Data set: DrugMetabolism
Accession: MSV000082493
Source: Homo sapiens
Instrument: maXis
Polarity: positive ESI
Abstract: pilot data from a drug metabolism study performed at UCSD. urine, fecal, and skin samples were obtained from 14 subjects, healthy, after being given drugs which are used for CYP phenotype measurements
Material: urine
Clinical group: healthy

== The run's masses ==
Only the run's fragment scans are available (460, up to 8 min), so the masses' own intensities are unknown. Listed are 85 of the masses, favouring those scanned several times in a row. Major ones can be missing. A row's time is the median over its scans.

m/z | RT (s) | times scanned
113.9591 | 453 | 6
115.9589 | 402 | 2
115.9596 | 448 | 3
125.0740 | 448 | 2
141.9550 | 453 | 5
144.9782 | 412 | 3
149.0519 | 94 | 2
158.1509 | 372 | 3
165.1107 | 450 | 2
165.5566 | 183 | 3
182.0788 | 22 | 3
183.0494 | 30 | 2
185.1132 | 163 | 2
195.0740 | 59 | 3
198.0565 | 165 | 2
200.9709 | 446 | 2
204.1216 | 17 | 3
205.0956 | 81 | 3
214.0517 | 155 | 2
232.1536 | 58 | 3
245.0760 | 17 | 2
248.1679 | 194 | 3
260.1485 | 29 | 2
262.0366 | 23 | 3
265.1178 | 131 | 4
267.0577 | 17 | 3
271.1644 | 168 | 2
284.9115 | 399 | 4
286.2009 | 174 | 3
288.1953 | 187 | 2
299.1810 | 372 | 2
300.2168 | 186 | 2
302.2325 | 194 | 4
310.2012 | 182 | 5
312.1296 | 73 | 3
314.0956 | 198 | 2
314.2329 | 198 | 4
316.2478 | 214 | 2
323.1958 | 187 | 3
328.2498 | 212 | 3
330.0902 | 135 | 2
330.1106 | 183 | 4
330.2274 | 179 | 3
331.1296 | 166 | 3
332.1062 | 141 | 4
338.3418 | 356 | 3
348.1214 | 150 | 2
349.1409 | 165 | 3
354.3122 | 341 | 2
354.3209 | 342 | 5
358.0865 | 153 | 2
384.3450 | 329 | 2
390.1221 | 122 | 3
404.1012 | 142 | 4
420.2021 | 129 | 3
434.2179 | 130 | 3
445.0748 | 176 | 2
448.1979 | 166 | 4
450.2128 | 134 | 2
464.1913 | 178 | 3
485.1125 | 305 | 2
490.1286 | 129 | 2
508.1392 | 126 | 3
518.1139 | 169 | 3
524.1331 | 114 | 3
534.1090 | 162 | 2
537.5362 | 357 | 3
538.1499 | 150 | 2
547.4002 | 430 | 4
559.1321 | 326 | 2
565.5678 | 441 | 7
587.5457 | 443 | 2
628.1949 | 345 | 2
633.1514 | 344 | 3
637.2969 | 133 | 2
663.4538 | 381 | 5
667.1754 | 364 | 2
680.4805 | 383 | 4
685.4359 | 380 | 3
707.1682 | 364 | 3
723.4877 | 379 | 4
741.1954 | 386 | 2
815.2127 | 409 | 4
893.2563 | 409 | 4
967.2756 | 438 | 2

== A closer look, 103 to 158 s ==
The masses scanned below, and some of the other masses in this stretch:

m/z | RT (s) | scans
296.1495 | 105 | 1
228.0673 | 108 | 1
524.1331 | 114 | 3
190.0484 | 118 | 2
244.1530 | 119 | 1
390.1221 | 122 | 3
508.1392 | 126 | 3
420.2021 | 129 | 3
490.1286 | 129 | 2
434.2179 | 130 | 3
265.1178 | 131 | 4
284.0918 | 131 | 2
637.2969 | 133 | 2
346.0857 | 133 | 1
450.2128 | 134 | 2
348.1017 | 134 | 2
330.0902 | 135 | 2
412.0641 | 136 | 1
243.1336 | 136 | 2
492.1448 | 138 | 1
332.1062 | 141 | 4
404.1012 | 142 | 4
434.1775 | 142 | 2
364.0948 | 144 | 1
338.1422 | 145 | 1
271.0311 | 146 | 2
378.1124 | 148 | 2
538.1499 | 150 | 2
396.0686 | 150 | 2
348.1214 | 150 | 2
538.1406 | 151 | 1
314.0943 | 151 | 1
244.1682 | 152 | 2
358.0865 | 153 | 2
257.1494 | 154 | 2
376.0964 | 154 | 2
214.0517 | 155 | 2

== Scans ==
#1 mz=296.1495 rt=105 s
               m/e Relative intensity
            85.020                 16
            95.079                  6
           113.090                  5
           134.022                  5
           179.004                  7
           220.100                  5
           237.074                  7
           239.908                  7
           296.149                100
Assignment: Ion formula probably C15H22NO5+. A better scan would help confirm this.

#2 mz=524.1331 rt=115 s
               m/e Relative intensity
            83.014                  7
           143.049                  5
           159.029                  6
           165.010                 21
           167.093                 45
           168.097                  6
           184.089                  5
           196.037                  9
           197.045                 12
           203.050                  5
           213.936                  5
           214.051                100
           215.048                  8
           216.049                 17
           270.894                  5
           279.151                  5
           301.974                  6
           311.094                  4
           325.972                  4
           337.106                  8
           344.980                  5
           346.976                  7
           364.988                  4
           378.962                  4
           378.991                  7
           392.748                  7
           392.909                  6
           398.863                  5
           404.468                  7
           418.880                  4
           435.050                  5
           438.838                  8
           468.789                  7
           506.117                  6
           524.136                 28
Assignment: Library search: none. Candidate ion formulas, none certain: C25H27NNaO8S+ 0.09. Low-mass fragments fit 83.014 C4H3O2+.

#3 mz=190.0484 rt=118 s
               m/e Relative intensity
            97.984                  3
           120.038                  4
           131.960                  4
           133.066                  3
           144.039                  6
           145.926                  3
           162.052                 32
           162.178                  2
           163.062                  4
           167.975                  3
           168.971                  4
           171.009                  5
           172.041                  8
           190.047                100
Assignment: Ion formula probably C10H8NO3+.

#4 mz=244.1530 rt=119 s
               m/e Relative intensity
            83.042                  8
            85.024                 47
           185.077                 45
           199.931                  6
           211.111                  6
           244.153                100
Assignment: Ion formula probably C12H22NO4+.

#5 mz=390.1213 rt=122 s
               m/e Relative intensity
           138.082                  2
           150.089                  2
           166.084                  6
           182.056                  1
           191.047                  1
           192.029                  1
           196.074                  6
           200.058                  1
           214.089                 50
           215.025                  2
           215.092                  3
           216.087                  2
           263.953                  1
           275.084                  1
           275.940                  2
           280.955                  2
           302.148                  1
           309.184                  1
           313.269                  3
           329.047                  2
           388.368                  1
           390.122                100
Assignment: Likely formula C16H24NO8S ([M]+, ion C16H24NO8S+). Class: Cinnamic acids and derivatives. A better scan would help confirm this.
Peak assignments: 166.084: C9H12NO2+; 196.074: C13H10NO+; 214.089: C10H16NO2S+; 216.087: C9H14NO5+; 390.122: C16H24NO8S+ precursor
Ranked candidates for C16H24NO8S [M]+: COc1cc(C=CC(=O)OCC[N+](C)(C)C)cc(OC)c1OS(=O)(=O)O (in silico), p=13%; other, p=87%

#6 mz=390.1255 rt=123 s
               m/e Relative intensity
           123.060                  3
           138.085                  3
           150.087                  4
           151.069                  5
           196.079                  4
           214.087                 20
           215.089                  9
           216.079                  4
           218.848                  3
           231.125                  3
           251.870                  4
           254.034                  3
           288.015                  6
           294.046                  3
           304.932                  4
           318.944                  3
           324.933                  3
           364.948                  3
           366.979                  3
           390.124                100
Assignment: Ion formula probably C16H24NO8S+. A better scan would help confirm this.
Peak assignments: 196.079: C10H14NOS+; 214.087: C10H16NO2S+; 254.034: C7H12NO7S+; 288.015: C10H10NO7S+; 390.124: C16H24NO8S+ precursor

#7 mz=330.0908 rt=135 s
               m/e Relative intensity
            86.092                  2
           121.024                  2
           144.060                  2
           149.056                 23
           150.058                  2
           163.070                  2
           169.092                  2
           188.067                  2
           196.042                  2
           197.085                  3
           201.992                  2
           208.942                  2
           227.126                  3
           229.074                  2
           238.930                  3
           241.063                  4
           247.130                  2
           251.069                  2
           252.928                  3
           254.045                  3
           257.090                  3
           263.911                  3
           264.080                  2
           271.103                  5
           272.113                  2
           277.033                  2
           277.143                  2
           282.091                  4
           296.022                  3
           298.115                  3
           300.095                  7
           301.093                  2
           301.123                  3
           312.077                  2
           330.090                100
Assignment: Composition C16H16N3O3S+; not identified further. This ion alone may not settle the call.

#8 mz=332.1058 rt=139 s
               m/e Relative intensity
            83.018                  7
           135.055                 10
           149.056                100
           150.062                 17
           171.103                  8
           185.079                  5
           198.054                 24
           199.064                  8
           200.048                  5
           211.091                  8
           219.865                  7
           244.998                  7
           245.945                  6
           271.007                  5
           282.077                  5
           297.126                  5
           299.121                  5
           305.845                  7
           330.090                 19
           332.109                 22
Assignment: [M+H]+ of C16H17N3O3S; best candidate, uncertain: COc1c(C)cnc(CS(=O)c2nc3ccc(O)cc3[nH]2)c1C. A better scan would help confirm this.
Peak assignments: 135.055: C7H7N2O+; 198.054: C12H8NO2+; 211.091: C10H15N2OS+
Ranked candidates for C16H17N3O3S [M+H]+: COc1c(C)cnc(CS(=O)c2nc3ccc(O)cc3[nH]2)c1C, p=68%; other, p=32%

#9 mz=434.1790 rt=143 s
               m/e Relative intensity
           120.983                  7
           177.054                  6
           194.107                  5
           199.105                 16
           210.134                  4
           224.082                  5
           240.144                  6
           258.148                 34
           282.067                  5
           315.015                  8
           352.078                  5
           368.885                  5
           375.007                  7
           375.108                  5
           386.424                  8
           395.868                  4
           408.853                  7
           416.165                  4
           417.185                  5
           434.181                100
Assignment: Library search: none. No confident formula. Losses from the precursor: H2O to 416.165, C6H8O6 to 258.148.

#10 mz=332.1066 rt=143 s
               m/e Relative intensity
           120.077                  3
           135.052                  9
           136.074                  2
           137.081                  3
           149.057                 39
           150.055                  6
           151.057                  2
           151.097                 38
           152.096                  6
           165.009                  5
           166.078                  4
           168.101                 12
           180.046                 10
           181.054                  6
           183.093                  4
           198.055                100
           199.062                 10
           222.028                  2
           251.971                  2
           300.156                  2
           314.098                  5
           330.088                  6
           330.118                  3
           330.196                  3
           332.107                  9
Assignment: Likely formula C16H17N3O3S ([M+H]+, ion C16H18N3O3S+). Class: Benzimidazoles.
Peak assignments: 150.055: C8H8NO2+; 165.009: C7H5N2OS+; 168.101: C9H14NO2+; 180.046: C9H10NOS+; 198.055: C12H8NO2+; 314.098: C16H16N3O2S+ (H2O lost); 332.107: C16H18N3O3S+ precursor
Ranked candidates for C16H17N3O3S [M+H]+: COc1c(C)cnc(CS(=O)c2nc3ccc(O)cc3[nH]2)c1C, p=49%; COc1c(C)cnc(CS(=O)c2nc3c([nH]2)C=CCC3=O)c1C, p=15%; other, p=36%

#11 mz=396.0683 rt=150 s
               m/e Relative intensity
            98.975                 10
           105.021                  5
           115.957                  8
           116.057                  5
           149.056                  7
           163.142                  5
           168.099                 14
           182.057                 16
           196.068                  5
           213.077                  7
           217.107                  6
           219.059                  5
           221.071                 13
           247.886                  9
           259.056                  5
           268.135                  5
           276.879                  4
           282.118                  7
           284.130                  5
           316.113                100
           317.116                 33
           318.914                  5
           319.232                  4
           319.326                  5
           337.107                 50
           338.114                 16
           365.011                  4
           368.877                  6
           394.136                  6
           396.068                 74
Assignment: Likely formula C16H17N3O5S2 ([M+H]+, ion C16H18N3O5S2+). A better scan would help confirm this.
Peak assignments: 98.975: H3O4S+; 149.056: C4H9N2O4+; 221.071: C14H9N2O+; 259.056: C10H15N2O2S2+; 316.113: C16H18N3O2S+ (SO3 lost); 396.068: C16H18N3O5S2+ precursor
Ranked candidates for C16H17N3O5S2 [M+H]+: COc1c(C)cnc(CSc2nc3ccc(OS(=O)(=O)O)cc3[nH]2)c1C (in silico), p=13%; other, p=87%

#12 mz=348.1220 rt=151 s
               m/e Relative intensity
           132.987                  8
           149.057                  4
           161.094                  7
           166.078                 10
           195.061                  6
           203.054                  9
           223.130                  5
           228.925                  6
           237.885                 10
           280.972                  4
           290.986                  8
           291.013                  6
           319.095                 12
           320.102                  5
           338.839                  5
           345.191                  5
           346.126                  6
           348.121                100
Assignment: Ion formula probably C21H18NO4+. A better scan would help confirm this.

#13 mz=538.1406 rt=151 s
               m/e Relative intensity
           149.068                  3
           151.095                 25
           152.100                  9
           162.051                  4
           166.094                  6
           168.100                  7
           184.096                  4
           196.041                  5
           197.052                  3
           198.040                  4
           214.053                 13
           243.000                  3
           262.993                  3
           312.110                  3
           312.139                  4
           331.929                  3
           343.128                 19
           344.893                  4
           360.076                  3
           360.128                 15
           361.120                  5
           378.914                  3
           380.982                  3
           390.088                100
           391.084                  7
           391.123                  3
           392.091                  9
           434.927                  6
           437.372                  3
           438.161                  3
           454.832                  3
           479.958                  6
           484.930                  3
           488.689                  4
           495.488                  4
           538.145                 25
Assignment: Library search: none. No confident formula.

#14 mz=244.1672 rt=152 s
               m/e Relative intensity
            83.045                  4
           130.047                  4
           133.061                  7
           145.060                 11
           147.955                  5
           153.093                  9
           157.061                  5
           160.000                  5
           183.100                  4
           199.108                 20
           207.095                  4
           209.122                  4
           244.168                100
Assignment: Ion formula probably C16H22NO+.

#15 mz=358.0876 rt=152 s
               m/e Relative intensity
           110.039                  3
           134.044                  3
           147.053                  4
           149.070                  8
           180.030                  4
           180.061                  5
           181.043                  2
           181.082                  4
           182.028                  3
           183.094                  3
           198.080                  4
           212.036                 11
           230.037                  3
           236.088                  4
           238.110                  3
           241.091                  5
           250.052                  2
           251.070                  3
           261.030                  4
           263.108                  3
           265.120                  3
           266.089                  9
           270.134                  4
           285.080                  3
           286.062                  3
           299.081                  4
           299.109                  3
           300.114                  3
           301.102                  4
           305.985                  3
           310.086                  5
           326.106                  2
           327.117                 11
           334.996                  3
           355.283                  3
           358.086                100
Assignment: Ion formula probably C17H16N3O4S+. A better scan would help confirm this.
Peak assignments: 134.044: C4H8NO4+; 147.053: C8H7N2O+; 149.070: C8H9N2O+; 180.030: C5H10NO4S+; 181.043: C8H9N2OS+; 182.028: C8H8NO2S+; 212.036: C9H10NO3S+; 230.037: C11H8N3OS+; 250.052: C12H12NO3S+; 251.070: C16H11O3+; 266.089: C15H12N3O2+ (C2H4O2S lost); 299.081: C16H15N2O2S+ (CHNO2 lost); 358.086: C17H16N3O4S+ precursor

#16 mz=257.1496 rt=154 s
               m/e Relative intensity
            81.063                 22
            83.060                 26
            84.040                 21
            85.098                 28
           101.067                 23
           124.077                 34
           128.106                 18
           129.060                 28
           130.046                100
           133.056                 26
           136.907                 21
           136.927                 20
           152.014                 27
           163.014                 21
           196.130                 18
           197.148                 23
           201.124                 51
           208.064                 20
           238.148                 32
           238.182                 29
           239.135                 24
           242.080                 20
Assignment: Ion formula probably C12H21N2O4+. A better scan would help confirm this. Much of the strong signal is not assigned to this ion.

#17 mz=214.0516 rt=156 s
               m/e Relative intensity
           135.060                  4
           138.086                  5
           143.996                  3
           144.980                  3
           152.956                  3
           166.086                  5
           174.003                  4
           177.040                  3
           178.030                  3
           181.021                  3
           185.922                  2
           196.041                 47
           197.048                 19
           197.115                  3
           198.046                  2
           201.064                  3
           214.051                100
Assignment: Ion formula probably C9H12NO3S+. A better scan would help confirm this.
Peak assignments: 166.086: C9H12NO2+ (OS lost); 178.030: C9H8NOS+ (2 H2O lost); 196.041: C9H10NO2S+ (H2O lost); 214.051: C9H12NO3S+ precursor

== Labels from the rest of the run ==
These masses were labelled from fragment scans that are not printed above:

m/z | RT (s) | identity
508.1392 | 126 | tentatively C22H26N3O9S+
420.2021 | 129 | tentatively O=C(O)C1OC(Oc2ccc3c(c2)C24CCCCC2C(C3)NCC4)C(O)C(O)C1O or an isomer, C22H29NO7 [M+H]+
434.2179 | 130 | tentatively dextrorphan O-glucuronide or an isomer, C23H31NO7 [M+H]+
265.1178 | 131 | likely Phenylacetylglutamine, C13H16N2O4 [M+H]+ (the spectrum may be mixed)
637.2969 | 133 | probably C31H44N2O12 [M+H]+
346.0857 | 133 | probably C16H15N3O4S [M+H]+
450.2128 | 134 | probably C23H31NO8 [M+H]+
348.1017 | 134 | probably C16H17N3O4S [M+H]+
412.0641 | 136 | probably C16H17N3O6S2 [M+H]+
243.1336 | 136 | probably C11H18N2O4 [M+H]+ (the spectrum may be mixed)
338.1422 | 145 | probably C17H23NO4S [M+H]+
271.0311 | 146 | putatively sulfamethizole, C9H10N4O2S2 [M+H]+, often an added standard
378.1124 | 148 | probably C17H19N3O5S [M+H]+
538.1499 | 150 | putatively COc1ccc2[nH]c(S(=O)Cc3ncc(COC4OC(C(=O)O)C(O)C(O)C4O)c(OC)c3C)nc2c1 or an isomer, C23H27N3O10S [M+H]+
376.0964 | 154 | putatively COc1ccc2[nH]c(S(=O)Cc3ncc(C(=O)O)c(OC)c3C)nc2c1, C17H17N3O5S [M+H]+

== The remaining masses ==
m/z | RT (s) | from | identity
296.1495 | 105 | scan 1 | tentatively C15H22NO5+
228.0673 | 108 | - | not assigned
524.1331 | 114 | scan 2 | not assigned
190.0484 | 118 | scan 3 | tentatively C10H8NO3+
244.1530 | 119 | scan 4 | tentatively C12H22NO4+
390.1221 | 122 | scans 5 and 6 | probably C16H24NO8S [M]+
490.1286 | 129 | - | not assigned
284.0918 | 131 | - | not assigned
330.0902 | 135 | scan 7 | probably C16H16N3O3S+
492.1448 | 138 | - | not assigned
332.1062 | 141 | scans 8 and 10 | tentatively COc1c(C)cnc(CS(=O)c2nc3ccc(O)cc3[nH]2)c1C, C16H17N3O3S [M+H]+
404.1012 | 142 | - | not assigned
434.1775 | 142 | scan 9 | not assigned
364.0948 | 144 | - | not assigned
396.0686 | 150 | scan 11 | probably C16H17N3O5S2 [M+H]+
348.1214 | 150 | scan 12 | tentatively C21H18NO4+
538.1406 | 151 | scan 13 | not assigned
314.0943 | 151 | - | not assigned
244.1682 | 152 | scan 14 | tentatively C16H22NO+
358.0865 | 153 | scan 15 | tentatively C17H16N3O4S+
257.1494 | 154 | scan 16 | tentatively C12H21N2O4+ (the spectrum may be mixed)
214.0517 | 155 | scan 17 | tentatively C9H12NO3S+